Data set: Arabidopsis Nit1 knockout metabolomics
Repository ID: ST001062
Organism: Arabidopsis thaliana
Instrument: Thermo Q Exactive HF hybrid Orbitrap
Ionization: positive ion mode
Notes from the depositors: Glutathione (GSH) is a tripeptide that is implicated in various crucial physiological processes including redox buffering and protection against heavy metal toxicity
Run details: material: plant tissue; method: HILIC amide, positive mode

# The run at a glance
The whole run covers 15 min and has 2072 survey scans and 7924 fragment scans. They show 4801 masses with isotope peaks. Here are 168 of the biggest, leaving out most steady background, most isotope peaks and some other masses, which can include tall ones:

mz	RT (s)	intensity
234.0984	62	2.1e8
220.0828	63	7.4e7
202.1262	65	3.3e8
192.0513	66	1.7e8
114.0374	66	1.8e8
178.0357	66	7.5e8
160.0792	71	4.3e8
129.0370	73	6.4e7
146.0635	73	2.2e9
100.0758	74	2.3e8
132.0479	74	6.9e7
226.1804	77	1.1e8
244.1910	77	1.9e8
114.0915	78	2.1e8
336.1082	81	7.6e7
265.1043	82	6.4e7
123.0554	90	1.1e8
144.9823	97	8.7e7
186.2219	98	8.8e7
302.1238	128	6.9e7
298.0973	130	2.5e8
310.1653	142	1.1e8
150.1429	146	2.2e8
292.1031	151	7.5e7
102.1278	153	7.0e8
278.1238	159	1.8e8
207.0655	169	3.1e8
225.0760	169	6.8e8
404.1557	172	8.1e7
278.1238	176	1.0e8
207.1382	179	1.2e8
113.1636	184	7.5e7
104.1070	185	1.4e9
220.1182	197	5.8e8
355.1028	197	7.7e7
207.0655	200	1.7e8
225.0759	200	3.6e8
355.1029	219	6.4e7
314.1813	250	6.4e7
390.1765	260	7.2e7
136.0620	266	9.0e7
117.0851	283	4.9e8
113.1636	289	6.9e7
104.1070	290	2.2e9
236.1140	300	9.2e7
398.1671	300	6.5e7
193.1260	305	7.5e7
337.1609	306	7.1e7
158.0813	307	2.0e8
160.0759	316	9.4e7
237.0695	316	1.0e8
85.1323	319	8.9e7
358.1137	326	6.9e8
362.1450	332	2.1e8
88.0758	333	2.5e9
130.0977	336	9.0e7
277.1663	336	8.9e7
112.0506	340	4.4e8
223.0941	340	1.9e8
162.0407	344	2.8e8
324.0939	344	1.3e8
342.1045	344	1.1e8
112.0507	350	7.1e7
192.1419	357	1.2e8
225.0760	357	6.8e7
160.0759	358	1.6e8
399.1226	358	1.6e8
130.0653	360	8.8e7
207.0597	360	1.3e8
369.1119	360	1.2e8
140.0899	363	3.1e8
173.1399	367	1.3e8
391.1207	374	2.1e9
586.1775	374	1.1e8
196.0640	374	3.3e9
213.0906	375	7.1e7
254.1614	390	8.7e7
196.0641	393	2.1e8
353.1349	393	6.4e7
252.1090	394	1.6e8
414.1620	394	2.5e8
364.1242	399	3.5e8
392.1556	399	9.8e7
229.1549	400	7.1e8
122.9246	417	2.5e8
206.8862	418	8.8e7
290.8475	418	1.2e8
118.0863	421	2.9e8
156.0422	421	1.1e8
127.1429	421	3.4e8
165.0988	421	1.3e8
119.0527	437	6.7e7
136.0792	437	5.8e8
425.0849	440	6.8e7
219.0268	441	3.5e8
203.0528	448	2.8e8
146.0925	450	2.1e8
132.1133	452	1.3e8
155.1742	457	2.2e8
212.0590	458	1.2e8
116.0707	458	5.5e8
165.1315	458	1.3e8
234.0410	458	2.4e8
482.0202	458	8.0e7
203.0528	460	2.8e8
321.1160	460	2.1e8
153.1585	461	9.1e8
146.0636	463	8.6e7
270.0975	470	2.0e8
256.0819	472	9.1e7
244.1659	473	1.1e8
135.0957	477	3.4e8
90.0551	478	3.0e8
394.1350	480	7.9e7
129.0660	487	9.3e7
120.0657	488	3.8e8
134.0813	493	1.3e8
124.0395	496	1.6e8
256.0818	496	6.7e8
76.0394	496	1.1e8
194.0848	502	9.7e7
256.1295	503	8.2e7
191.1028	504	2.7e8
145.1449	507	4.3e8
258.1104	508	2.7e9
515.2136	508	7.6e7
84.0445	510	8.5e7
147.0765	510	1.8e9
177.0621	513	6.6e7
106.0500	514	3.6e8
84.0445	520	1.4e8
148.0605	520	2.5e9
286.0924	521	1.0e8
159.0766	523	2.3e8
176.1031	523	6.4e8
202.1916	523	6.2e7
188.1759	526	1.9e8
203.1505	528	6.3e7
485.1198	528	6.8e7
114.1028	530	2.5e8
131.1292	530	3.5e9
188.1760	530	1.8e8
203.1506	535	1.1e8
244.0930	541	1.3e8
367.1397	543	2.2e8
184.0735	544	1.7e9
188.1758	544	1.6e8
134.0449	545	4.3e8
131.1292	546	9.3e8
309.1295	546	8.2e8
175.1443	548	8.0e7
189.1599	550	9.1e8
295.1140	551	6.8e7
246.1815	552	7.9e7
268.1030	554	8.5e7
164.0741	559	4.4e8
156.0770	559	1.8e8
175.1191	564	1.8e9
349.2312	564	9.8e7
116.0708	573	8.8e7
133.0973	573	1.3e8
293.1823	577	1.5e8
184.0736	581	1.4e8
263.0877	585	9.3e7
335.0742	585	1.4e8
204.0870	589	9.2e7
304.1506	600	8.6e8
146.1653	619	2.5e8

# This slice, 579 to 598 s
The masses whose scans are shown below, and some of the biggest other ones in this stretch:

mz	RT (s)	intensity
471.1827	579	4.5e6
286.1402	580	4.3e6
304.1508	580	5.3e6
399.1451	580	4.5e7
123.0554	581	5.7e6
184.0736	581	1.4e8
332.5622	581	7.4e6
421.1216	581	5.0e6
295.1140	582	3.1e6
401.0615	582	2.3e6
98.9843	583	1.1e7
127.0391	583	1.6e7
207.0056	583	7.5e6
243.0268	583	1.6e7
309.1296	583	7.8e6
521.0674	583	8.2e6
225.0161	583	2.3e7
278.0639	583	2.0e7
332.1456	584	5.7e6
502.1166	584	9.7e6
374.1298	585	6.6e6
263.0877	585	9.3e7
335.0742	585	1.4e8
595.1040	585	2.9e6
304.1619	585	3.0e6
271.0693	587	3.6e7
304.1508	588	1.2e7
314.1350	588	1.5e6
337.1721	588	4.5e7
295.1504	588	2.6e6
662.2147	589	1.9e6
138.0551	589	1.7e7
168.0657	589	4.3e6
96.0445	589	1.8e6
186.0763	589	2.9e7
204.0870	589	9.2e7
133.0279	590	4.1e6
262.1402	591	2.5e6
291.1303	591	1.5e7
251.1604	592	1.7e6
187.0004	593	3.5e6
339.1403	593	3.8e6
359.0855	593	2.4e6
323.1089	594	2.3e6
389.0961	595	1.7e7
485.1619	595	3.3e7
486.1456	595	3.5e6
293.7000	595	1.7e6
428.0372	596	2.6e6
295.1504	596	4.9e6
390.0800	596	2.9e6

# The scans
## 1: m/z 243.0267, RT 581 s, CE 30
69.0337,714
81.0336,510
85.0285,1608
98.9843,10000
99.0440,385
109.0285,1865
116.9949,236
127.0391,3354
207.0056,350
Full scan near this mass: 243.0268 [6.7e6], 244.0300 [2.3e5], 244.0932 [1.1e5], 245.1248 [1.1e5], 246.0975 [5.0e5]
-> The ion is C6H12O8P+. Likely class: Organooxygen compounds.
Annotated peaks:
127.0391 = C6H7O3+
109.0285 = C6H5O2+
98.9843 = H4O4P+ (C6H8O4 lost)
85.0285 = C4H5O2+ (C2H7O6P lost)
81.0336 = C5H5O+
69.0337 = C4H5O+ (C2H7O7P lost)

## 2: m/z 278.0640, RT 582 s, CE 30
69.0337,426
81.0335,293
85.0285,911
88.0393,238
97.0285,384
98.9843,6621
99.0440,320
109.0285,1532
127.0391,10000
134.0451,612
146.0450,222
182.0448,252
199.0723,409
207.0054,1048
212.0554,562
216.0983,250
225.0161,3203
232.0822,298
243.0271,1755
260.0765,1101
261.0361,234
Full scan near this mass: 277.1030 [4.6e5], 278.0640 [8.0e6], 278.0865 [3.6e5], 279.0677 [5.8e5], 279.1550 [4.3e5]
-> [M+NH4]+ of C6H13O9P; a weak lead is Glucose 6-phosphate, O=P(O)(O)OCC1OC(O)C(O)C(O)C1O or something close to it. Likely class: Organooxygen compounds.
Annotated peaks:
243.0271 = C6H12O8P+ (H2O + NH3 lost)
225.0161 = C6H10O7P+ (2 H2O + NH3 lost)
207.0054 = C6H8O6P+
127.0391 = C6H7O3+
109.0285 = C6H5O2+
98.9843 = H4O4P+ (C6H13NO5 lost)
85.0285 = C4H5O2+
69.0337 = C4H5O+

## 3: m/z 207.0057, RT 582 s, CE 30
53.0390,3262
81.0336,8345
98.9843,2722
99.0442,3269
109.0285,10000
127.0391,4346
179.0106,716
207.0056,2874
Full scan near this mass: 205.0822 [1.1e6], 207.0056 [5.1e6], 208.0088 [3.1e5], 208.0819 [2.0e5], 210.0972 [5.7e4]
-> Elutes with scan 2, which has this ion among its fragments, so it may be a piece broken off in the ion source. From this scan alone: The ion is C6H8O6P+.
Annotated peaks:
207.0056 = C6H8O6P+ precursor
179.0106 = C5H8O5P+ (CO lost)
127.0391 = C6H7O3+ (HPO3 lost)
109.0285 = C6H5O2+ (H3PO4 lost)
99.0442 = C5H7O2+ (CHO4P lost)
98.9843 = H4O4P+ (C6H4O2 lost)
81.0336 = C5H5O+ (CH3O5P lost)
53.0390 = C4H5+ (C2H3O6P lost)

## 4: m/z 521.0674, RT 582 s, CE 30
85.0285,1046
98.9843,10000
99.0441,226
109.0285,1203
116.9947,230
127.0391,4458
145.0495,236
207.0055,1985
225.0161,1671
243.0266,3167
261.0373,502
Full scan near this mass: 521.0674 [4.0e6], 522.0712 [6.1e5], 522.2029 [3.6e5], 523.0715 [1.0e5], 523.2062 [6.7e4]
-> Elutes with scan 2, and the two masses fit one molecule, C6H13O9P, as [M+NH4]+ there and [2M+H]+ here. The ion is then C12H27O18P2+.
Annotated peaks:
261.0373 = C6H14O9P+
243.0266 = C6H12O8P+
225.0161 = C6H10O7P+
207.0055 = C6H8O6P+
127.0391 = C6H7O3+
109.0285 = C6H5O2+
98.9843 = H4O4P+
85.0285 = C4H5O2+

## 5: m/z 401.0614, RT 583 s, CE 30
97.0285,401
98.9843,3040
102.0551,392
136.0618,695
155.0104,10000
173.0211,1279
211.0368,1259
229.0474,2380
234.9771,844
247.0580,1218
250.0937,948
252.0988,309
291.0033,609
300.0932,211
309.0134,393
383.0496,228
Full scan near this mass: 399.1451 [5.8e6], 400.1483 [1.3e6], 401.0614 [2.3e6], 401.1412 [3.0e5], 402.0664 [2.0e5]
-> [M+H]+ of C9H22O13P2; best candidate, uncertain: bis(glycerophospho)glycerol, O=P(O)(OCC(O)CO)OCC(O)COP(=O)(O)OCC(O)CO. Likely class: Organic phosphoric acids and derivatives.
Annotated peaks:
291.0033 = C6H13O9P2+
247.0580 = C6H16O8P+ (C3H7O5P lost)
234.9771 = C3H9O8P2+ (C6H14O5 lost)
229.0474 = C6H14O7P+ (C3H9O6P lost)
211.0368 = C6H12O6P+
173.0211 = C3H10O6P+
155.0104 = C3H8O5P+
98.9843 = H4O4P+
97.0285 = C5H5O2+
Structure candidates for C9H22O13P2 [M+H]+, most likely first:
bis(glycerophospho)glycerol, O=P(O)(OCC(O)CO)OCC(O)COP(=O)(O)OCC(O)CO 61%
O=P(O)(OCC(O)CO)OP(=O)(OCC(O)CO)OCC(O)CO 8%
none of these 31%

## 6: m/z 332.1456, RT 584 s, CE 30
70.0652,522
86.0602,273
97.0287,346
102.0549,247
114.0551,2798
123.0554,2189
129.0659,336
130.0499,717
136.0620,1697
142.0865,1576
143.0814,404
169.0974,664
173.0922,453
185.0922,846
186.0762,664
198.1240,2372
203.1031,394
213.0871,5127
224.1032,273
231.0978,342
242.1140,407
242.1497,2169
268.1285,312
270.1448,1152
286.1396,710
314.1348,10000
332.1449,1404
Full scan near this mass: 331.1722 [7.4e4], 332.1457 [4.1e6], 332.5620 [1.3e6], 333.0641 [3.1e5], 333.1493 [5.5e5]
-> Likely formula C13H21N3O7 ([M+H]+, ion C13H22N3O7+). Likely class: Carboxylic acids and derivatives.
Annotated peaks:
332.1449 = C13H22N3O7+ precursor
314.1348 = C13H20N3O6+ (H2O lost)
286.1396 = C12H20N3O5+ (CH2O2 lost)
270.1448 = C12H20N3O4+ (CH2O3 lost)
242.1497 = C11H20N3O3+ (C2H2O4 lost)
242.1140 = C10H16N3O4+ (C3H6O3 lost)
213.0871 = C9H13N2O4+ (C4H9NO3 lost)
198.1240 = C9H16N3O2+ (C4H6O5 lost)
186.0762 = C8H12NO4+ (C5H10N2O3 lost)
185.0922 = C8H13N2O3+ (C5H9NO4 lost)
173.0922 = C7H13N2O3+ (C6H9NO4 lost)
169.0974 = C8H13N2O2+ (C5H9NO5 lost)
143.0814 = C6H11N2O2+ (C7H11NO5 lost)
142.0865 = C7H12NO2+ (C6H10N2O5 lost)
130.0499 = C5H8NO3+
123.0554 = C6H7N2O+
114.0551 = C5H8NO2+
70.0652 = C4H8N+
Structure candidates for C13H21N3O7 [M+H]+, most likely first:
O=CNC(CCNC(CCN1CCC1C(=O)O)C(=O)O)C(=O)O (in silico) 15%
NC(CCNC(CCN1C(=O)CCC1C(=O)O)C(=O)O)C(=O)O 3%
none of these 82%

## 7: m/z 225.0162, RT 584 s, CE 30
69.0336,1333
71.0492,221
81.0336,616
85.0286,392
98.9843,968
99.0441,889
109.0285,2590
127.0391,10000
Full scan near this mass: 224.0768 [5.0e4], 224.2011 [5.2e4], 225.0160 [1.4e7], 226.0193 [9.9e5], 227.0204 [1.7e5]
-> Comes out with scan 2, and together they fit one molecule, C6H13O9P, as [M+NH4]+ there and [M+H-2H2O]+ here. The ion is then C6H10O7P+.
Annotated peaks:
127.0391 = C6H7O3+ (H3PO4 lost)
109.0285 = C6H5O2+
99.0441 = C5H7O2+ (CH3O5P lost)
98.9843 = H4O4P+ (C6H6O3 lost)
81.0336 = C5H5O+ (CH5O6P lost)
69.0336 = C4H5O+ (C2H5O6P lost)

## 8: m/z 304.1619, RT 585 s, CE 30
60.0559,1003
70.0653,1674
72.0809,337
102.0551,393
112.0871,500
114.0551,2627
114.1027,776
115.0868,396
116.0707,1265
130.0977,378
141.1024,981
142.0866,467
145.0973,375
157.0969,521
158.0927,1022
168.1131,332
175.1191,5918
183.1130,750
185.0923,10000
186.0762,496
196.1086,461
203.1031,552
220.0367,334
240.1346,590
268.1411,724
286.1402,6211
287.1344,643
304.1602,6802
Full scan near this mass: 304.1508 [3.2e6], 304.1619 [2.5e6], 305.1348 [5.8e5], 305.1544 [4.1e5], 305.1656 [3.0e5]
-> Likely formula C11H21N5O5 ([M+H]+, ion C11H22N5O5+). Likely class: Carboxylic acids and derivatives.
Annotated peaks:
304.1602 = C11H22N5O5+ precursor
287.1344 = C11H19N4O5+ (NH3 lost)
268.1411 = C11H18N5O3+ (2 H2O lost)
203.1031 = C8H15N2O4+ (C3H7N3O lost)
196.1086 = C9H14N3O2+ (C2H8N2O3 lost)
186.0762 = C8H12NO4+ (C3H10N4O lost)
185.0923 = C8H13N2O3+ (C3H9N3O2 lost)
183.1130 = C9H15N2O2+ (C2H7N3O3 lost)
175.1191 = C6H15N4O2+ (C5H7NO3 lost)
158.0927 = C6H12N3O2+ (C5H10N2O3 lost)
157.0969 = C7H13N2O2+ (C4H9N3O3 lost)
142.0866 = C7H12NO2+ (C4H10N4O3 lost)
141.1024 = C7H13N2O+ (C4H9N3O4 lost)
116.0707 = C5H10NO2+ (C6H12N4O3 lost)
114.1027 = C5H12N3+ (C6H10N2O5 lost)
114.0551 = C5H8NO2+ (C6H14N4O3 lost)
112.0871 = C5H10N3+ (C6H12N2O5 lost)
70.0653 = C4H8N+
Structure candidates for C11H21N5O5 [M+H]+, most likely first:
gamma-Glutamylarginine, N=C(N)NCCCC(NC(=O)CCC(N)C(=O)O)C(=O)O 14%
N=C(N)NCCCC(NC(CCC(N)=O)C(=O)O)C(=O)O (in silico) 11%
none of these 75%

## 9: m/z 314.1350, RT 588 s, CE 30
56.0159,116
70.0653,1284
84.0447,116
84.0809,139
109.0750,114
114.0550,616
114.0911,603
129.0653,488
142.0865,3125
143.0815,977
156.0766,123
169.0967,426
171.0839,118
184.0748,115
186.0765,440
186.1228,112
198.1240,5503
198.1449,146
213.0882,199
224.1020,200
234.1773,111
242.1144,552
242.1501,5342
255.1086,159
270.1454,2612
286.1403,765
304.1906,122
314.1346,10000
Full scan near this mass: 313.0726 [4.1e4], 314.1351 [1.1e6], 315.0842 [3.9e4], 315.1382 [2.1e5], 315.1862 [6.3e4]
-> Tentative composition C13H20N3O6+.
Annotated peaks:
314.1346 = C13H20N3O6+ precursor
286.1403 = C12H20N3O5+ (CO lost)
270.1454 = C12H20N3O4+ (CO2 lost)
242.1501 = C11H20N3O3+ (C2O3 lost)
242.1144 = C10H16N3O4+ (C3H4O2 lost)
198.1240 = C9H16N3O2+ (C4H4O4 lost)
186.0765 = C8H12NO4+ (C5H8N2O2 lost)
169.0967 = C8H13N2O2+ (C5H7NO4 lost)
143.0815 = C6H11N2O2+ (C7H9NO4 lost)
142.0865 = C7H12NO2+ (C6H8N2O4 lost)
129.0653 = C5H9N2O2+ (C8H11NO4 lost)
114.0911 = C6H12NO+
114.0550 = C5H8NO2+
70.0653 = C4H8N+

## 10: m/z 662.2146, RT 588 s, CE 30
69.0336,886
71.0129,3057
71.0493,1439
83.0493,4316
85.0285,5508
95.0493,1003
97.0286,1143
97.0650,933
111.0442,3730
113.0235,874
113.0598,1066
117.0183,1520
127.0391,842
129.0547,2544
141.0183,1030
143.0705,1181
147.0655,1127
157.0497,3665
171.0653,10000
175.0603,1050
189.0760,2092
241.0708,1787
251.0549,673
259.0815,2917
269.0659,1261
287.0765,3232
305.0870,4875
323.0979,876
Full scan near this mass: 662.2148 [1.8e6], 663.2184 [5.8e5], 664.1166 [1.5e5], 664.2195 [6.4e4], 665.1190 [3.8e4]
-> The ion is C24H40NO20+.
Annotated peaks:
323.0979 = C12H19O10+
305.0870 = C12H17O9+
287.0765 = C12H15O8+
269.0659 = C12H13O7+
259.0815 = C11H15O7+
251.0549 = C12H11O6+
241.0708 = C11H13O6+
189.0760 = C8H13O5+
175.0603 = C7H11O5+
171.0653 = C8H11O4+
157.0497 = C7H9O4+
147.0655 = C6H11O4+
143.0705 = C7H11O3+
141.0183 = C6H5O4+
129.0547 = C6H9O3+
127.0391 = C6H7O3+
117.0183 = C4H5O4+
113.0598 = C6H9O2+
113.0235 = C5H5O3+
111.0442 = C6H7O2+
97.0650 = C6H9O+
97.0286 = C5H5O2+
95.0493 = C6H7O+
85.0285 = C4H5O2+
83.0493 = C5H7O+
71.0493 = C4H7O+
71.0129 = C3H3O2+
69.0336 = C4H5O+

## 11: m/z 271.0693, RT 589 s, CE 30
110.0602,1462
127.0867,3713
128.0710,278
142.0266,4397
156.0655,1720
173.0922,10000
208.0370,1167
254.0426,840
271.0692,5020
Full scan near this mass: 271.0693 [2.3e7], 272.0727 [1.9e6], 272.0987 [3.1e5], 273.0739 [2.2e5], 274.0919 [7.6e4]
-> Likely formula C7H15N2O7P ([M+H]+, ion C7H16N2O7P+). Likely class: Carboxylic acids and derivatives.
Annotated peaks:
271.0692 = C7H16N2O7P+ precursor
254.0426 = C7H13NO7P+ (NH3 lost)
208.0370 = C6H11NO5P+ (CH5NO2 lost)
173.0922 = C7H13N2O3+ (H3PO4 lost)
142.0266 = C2H9NO4P+ (C5H7NO3 lost)
127.0867 = C6H11N2O+ (CH5O6P lost)
110.0602 = C6H8NO+
Structure candidates for C7H15N2O7P [M+H]+, most likely first:
NC(CCC(=O)NCCOP(=O)(O)O)C(=O)O (in silico) 18%
NC(=O)CCC(NCCOP(=O)(O)O)C(=O)O (in silico) 4%
none of these 78%

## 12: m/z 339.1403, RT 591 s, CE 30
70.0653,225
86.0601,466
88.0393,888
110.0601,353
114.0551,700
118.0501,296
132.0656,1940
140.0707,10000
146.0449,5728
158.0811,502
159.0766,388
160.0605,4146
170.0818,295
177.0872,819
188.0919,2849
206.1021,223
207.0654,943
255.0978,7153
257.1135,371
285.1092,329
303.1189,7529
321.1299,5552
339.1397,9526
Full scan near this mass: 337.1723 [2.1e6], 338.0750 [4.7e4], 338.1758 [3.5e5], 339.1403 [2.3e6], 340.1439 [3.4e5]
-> Likely formula C12H22N2O9 ([M+H]+, ion C12H23N2O9+).
Annotated peaks:
339.1397 = C12H23N2O9+ precursor
321.1299 = C12H21N2O8+ (H2O lost)
303.1189 = C12H19N2O7+ (2 H2O lost)
255.0978 = C11H15N2O5+
207.0654 = C11H11O4+
188.0919 = C8H14NO4+ (C4H9NO5 lost)
177.0872 = C6H13N2O4+ (C6H10O5 lost)
160.0605 = C6H10NO4+ (C6H13NO5 lost)
158.0811 = C7H12NO3+ (C5H11NO6 lost)
146.0449 = C5H8NO4+ (C7H15NO5 lost)
140.0707 = C7H10NO2+ (C5H13NO7 lost)
132.0656 = C5H10NO3+
114.0551 = C5H8NO2+
88.0393 = C3H6NO2+
86.0601 = C4H8NO+
Structure candidates for C12H22N2O9 [M+H]+, most likely first:
O=C(O)CN(CCNCC(=O)C(O)C(O)C(O)CO)CC(=O)O (in silico) 7%
O=C(O)CN(CCNC1C(O)OC(CO)C(O)C1O)CC(=O)O (in silico) 6%
none of these 87%

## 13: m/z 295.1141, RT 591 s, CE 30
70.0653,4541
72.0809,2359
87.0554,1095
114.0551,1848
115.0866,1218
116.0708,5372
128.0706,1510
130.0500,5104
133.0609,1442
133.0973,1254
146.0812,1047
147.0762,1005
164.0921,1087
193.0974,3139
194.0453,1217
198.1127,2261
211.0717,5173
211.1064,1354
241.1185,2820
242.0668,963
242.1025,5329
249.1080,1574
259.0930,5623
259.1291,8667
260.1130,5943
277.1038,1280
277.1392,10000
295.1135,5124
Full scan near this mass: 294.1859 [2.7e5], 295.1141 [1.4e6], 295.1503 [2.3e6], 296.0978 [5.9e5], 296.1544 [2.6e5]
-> The ion is C10H19N2O8+. The spectrum may be mixed.
Annotated peaks:
295.1135 = C10H19N2O8+ precursor
277.1038 = C10H17N2O7+ (H2O lost)
259.0930 = C10H15N2O6+ (2 H2O lost)
249.1080 = C9H17N2O6+ (CH2O2 lost)
242.0668 = C10H12NO6+ (2 H2O + NH3 lost)
211.0717 = C9H11N2O4+
194.0453 = C9H8NO4+
164.0921 = C6H14NO4+ (C4H5NO4 lost)
147.0762 = C5H11N2O3+ (C5H8O5 lost)
146.0812 = C6H12NO3+ (C4H7NO5 lost)
133.0973 = C5H13N2O2+ (C5H6O6 lost)
133.0609 = C4H9N2O3+ (C6H10O5 lost)
130.0500 = C5H8NO3+ (C5H11NO5 lost)
128.0706 = C6H10NO2+ (C4H9NO6 lost)
116.0708 = C5H10NO2+ (C5H9NO6 lost)
115.0866 = C5H11N2O+ (C5H8O7 lost)
114.0551 = C5H8NO2+ (C5H11NO6 lost)
87.0554 = C3H7N2O+
72.0809 = C4H10N+
70.0653 = C4H8N+

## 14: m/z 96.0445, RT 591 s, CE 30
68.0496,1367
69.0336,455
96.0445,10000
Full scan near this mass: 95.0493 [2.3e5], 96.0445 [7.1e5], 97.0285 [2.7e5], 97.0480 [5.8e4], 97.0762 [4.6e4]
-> Likely formula C5H5NO ([M+H]+, ion C5H6NO+).
Annotated peaks:
96.0445 = C5H6NO+ precursor
69.0336 = C4H5O+ (HCN lost)
68.0496 = C4H6N+ (CO lost)

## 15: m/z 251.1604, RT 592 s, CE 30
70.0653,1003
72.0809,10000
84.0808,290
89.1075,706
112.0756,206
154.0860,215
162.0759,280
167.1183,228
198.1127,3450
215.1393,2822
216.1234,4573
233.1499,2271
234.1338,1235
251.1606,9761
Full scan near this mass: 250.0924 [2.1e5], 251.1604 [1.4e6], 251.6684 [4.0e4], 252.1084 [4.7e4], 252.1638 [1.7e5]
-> Likely formula C10H22N2O5 ([M+H]+, ion C10H23N2O5+). Likely class: Organooxygen compounds.
Annotated peaks:
251.1606 = C10H23N2O5+ precursor
234.1338 = C10H20NO5+ (NH3 lost)
233.1499 = C10H21N2O4+ (H2O lost)
216.1234 = C10H18NO4+ (H2O + NH3 lost)
215.1393 = C10H19N2O3+ (2 H2O lost)
198.1127 = C10H16NO3+ (2 H2O + NH3 lost)
89.1075 = C4H13N2+ (C6H10O5 lost)
72.0809 = C4H10N+ (C6H13NO5 lost)
70.0653 = C4H8N+ (C6H15NO5 lost)
Structure candidates for C10H22N2O5 [M+H]+, most likely first:
NCCCCNCC(=O)C(O)C(O)C(O)CO (in silico) 5%
NCCCCNC1C(O)OC(CO)C(O)C1O (in silico) 4%
NCCCCNCC1(O)OC(CO)C(O)C1O (in silico) 4%
NCCCCNC(C=O)C(O)C(O)C(O)CO (in silico) 3%
none of these 84%

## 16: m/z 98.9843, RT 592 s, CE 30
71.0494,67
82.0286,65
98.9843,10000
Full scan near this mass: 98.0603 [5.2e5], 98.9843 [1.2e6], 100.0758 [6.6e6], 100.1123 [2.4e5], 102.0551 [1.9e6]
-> Comes out with scan 2, whose fragments include this mass, so it may be a piece formed before the scan. Going by this scan only: The ion is H4O4P+. Possibly formed in the source.

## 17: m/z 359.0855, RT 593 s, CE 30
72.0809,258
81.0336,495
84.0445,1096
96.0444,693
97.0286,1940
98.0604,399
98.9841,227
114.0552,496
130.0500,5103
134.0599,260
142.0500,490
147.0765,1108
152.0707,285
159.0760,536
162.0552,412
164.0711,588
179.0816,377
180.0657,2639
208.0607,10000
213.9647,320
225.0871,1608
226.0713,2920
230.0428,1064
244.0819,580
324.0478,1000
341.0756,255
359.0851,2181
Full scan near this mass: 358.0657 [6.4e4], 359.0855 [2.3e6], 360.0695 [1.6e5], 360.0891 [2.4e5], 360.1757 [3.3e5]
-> Likely formula C10H19N2O10P ([M+H]+, ion C10H20N2O10P+). Likely class: Carboxylic acids and derivatives.
Annotated peaks:
359.0851 = C10H20N2O10P+ precursor
324.0478 = C10H15NO9P+ (H2O + NH3 lost)
230.0428 = C5H13NO7P+ (C5H7NO3 lost)
180.0657 = C9H10NO3+
164.0711 = C9H10NO2+
162.0552 = C9H8NO2+
159.0760 = C6H11N2O3+
147.0765 = C5H11N2O3+
142.0500 = C6H8NO3+
130.0500 = C5H8NO3+
114.0552 = C5H8NO2+
97.0286 = C5H5O2+
96.0444 = C5H6NO+
84.0445 = C4H6NO+
81.0336 = C5H5O+
Structure candidates for C10H19N2O10P [M+H]+, most likely first:
NC(=O)CCC(NCC(=O)C(O)C(O)COP(=O)(O)O)C(=O)O (in silico) 21%
NC(=O)CCC(NC1OC(COP(=O)(O)O)C(O)C1O)C(=O)O 5%
none of these 74%

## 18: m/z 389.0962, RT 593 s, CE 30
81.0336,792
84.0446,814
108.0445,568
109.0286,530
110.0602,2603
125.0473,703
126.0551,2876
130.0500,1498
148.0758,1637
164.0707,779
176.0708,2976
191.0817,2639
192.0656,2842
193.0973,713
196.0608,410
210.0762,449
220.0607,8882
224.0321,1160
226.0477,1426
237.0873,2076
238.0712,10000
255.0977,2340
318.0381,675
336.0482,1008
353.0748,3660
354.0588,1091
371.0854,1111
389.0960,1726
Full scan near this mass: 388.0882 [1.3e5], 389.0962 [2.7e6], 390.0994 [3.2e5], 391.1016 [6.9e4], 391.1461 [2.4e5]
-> Likely formula C11H21N2O11P ([M+H]+, ion C11H22N2O11P+).
Annotated peaks:
389.0960 = C11H22N2O11P+ precursor
371.0854 = C11H20N2O10P+ (H2O lost)
354.0588 = C11H17NO10P+ (H2O + NH3 lost)
353.0748 = C11H18N2O9P+ (2 H2O lost)
336.0482 = C11H15NO9P+ (2 H2O + NH3 lost)
318.0381 = C11H13NO8P+
226.0477 = C6H13NO6P+ (C5H9NO5 lost)
224.0321 = C6H11NO6P+ (C5H11NO5 lost)
210.0762 = C10H12NO4+
196.0608 = C9H10NO4+
193.0973 = C10H13N2O2+
192.0656 = C10H10NO3+
191.0817 = C10H11N2O2+
176.0708 = C10H10NO2+
164.0707 = C9H10NO2+
148.0758 = C9H10NO+
130.0500 = C5H8NO3+
126.0551 = C6H8NO2+
110.0602 = C6H8NO+
109.0286 = C6H5O2+
108.0445 = C6H6NO+
84.0446 = C4H6NO+
81.0336 = C5H5O+
Structure candidates for C11H21N2O11P [M+H]+, most likely first:
NC(=O)CCC(NCC(=O)C(O)C(O)C(O)COP(=O)(O)O)C(=O)O (in silico) 11%
NC(=O)CCC(N)C(=O)OCC(=O)C(O)C(O)C(O)COP(=O)(O)O 4%
none of these 85%

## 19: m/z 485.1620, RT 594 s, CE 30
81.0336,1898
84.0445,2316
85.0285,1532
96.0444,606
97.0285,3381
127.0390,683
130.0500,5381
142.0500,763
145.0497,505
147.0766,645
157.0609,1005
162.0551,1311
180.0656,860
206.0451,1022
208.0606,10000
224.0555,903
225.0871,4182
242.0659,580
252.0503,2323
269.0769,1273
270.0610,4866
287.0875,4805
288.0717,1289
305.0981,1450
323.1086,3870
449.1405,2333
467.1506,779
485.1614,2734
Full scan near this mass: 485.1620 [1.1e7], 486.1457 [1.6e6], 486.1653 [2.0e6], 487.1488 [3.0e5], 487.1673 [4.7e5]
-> Likely formula C17H28N2O14 ([M+H]+, ion C17H29N2O14+).
Annotated peaks:
485.1614 = C17H29N2O14+ precursor
467.1506 = C17H27N2O13+ (H2O lost)
449.1405 = C17H25N2O12+ (2 H2O lost)
323.1086 = C11H19N2O9+ (C6H10O5 lost)
305.0981 = C11H17N2O8+ (C6H12O6 lost)
288.0717 = C11H14NO8+ (C6H15NO6 lost)
287.0875 = C11H15N2O7+ (C6H14O7 lost)
252.0503 = C11H10NO6+
242.0659 = C10H12NO6+
225.0871 = C10H13N2O4+
224.0555 = C10H10NO5+
208.0606 = C10H10NO4+
206.0451 = C10H8NO4+
180.0656 = C9H10NO3+
162.0551 = C9H8NO2+
157.0609 = C6H9N2O3+
147.0766 = C5H11N2O3+
145.0497 = C6H9O4+
142.0500 = C6H8NO3+
130.0500 = C5H8NO3+
127.0390 = C6H7O3+
97.0285 = C5H5O2+
96.0444 = C5H6NO+
85.0285 = C4H5O2+
84.0445 = C4H6NO+
81.0336 = C5H5O+

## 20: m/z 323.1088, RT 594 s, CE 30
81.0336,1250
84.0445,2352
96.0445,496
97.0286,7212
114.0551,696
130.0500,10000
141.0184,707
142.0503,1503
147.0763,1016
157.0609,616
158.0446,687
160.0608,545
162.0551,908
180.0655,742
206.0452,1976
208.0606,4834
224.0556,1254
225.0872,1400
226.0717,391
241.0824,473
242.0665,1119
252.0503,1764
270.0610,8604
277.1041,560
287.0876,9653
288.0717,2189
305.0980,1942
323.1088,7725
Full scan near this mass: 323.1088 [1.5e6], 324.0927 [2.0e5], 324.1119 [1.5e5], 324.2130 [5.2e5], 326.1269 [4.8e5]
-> Comes out with scan 19, which has this ion among its fragments, so it may be a piece formed before the scan. From this scan alone: Likely formula C11H18N2O9 ([M+H]+, ion C11H19N2O9+). Likely class: Carboxylic acids and derivatives.
Annotated peaks:
323.1088 = C11H19N2O9+ precursor
305.0980 = C11H17N2O8+ (H2O lost)
288.0717 = C11H14NO8+ (H2O + NH3 lost)
287.0876 = C11H15N2O7+ (2 H2O lost)
277.1041 = C10H17N2O7+ (CH2O2 lost)
270.0610 = C11H12NO7+ (2 H2O + NH3 lost)
252.0503 = C11H10NO6+
242.0665 = C10H12NO6+
241.0824 = C10H13N2O5+
225.0872 = C10H13N2O4+
224.0556 = C10H10NO5+
208.0606 = C10H10NO4+
206.0452 = C10H8NO4+
180.0655 = C9H10NO3+
162.0551 = C9H8NO2+
160.0608 = C6H10NO4+ (C5H9NO5 lost)
158.0446 = C6H8NO4+ (C5H11NO5 lost)
157.0609 = C6H9N2O3+ (C5H10O6 lost)
147.0763 = C5H11N2O3+ (C6H8O6 lost)
142.0503 = C6H8NO3+ (C5H11NO6 lost)
141.0184 = C6H5O4+ (C5H14N2O5 lost)
130.0500 = C5H8NO3+ (C6H11NO6 lost)
114.0551 = C5H8NO2+
97.0286 = C5H5O2+
96.0445 = C5H6NO+
84.0445 = C4H6NO+
81.0336 = C5H5O+

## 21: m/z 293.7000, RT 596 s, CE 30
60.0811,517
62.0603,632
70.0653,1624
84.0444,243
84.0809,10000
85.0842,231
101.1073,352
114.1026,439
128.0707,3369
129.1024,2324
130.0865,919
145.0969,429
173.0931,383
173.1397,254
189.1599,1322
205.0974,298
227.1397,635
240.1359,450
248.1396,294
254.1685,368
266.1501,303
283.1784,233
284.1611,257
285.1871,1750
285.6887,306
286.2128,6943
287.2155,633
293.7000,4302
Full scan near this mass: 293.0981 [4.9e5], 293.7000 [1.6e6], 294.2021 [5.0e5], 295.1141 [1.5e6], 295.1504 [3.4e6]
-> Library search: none. No confident formula. Fragments with one fitting formula: 84.0809 C5H10N+, 70.0653 C4H8N+, 62.0603 C2H8NO+, 60.0811 C3H10N+.

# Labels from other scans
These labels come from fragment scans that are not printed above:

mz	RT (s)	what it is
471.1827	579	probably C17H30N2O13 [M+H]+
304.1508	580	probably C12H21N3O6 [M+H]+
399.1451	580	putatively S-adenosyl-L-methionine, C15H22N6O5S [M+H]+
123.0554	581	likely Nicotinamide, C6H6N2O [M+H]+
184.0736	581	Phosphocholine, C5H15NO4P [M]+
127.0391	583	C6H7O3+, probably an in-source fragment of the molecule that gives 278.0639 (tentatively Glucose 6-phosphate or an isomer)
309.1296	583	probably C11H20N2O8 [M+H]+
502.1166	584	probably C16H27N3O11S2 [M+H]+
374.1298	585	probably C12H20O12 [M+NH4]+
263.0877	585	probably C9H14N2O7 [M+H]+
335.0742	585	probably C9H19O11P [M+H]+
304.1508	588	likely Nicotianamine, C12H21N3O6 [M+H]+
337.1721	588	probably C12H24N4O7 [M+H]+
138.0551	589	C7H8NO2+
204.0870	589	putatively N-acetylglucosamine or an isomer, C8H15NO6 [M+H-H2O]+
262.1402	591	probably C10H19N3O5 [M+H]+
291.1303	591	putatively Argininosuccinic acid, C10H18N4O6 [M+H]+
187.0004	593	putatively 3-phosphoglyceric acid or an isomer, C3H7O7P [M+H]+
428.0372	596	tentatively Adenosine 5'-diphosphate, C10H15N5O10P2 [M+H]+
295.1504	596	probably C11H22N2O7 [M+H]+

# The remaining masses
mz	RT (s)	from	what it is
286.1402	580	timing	probably [M+H-H2O]+ of the molecule that gives 304.1508 (C12H21N3O6)
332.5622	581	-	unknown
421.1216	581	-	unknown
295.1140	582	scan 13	C10H19N2O8+ (the spectrum may be mixed)
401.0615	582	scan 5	tentatively bis(glycerophospho)glycerol, C9H22O13P2 [M+H]+
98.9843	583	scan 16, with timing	H4O4P+, probably an in-source fragment of the molecule that gives 278.0639 (tentatively Glucose 6-phosphate or an isomer)
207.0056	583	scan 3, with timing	C6H8O6P+, probably an in-source fragment of the molecule that gives 278.0639 (tentatively Glucose 6-phosphate or an isomer)
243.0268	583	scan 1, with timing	probably [M+H-H2O]+ of the molecule that gives 278.0639 (tentatively Glucose 6-phosphate or an isomer)
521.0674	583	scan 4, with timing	probably [2M+H]+ of the molecule that gives 278.0639 (tentatively Glucose 6-phosphate or an isomer)
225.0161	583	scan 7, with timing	probably [M+H-2H2O]+ of the molecule that gives 278.0639 (tentatively Glucose 6-phosphate or an isomer)
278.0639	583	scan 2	tentatively Glucose 6-phosphate or an isomer, C6H13O9P [M+NH4]+
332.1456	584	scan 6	probably C13H21N3O7 [M+H]+
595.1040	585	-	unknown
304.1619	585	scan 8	probably C11H21N5O5 [M+H]+
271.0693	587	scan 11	probably C7H15N2O7P [M+H]+
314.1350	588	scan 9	tentatively C13H20N3O6+
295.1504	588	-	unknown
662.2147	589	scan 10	C24H40NO20+
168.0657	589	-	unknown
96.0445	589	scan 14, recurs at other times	probably C5H5NO [M+H]+ (perhaps background, or a peak's tail)
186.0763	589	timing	probably [M+H-2H2O]+ of the molecule that gives 204.0870 (putatively N-acetylglucosamine or an isomer)
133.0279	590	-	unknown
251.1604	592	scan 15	probably C10H22N2O5 [M+H]+
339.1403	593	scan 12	probably C12H22N2O9 [M+H]+
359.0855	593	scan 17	probably C10H19N2O10P [M+H]+
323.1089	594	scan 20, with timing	C11H19N2O9+, probably an in-source fragment of the molecule that gives 485.1619 (C17H28N2O14)
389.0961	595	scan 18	probably C11H21N2O11P [M+H]+
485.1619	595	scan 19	probably C17H28N2O14 [M+H]+
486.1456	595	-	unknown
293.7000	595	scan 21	unknown
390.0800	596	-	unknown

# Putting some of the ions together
- At 580 s, 2 masses probably come from one molecule, C12H21N3O6: 304.1508 [M+H]+ and 286.1402 [M+H-H2O]+.
- At 583 s, 7 masses probably come from one molecule, tentatively Glucose 6-phosphate or an isomer (C6H13O9P): 278.0639 [M+NH4]+, 243.0268 [M+H-H2O]+, 225.0161 [M+H-2H2O]+, 521.0674 [2M+H]+, 98.9843 fragment, 127.0391 fragment and 207.0056 fragment.
- At 589 s, 2 masses probably come from one molecule, putatively N-acetylglucosamine or an isomer (C8H15NO6): 204.0870 [M+H-H2O]+ and 186.0763 [M+H-2H2O]+.
- At 595 s, 2 masses probably come from one molecule, C17H28N2O14: 485.1619 [M+H]+ and 323.1089 fragment.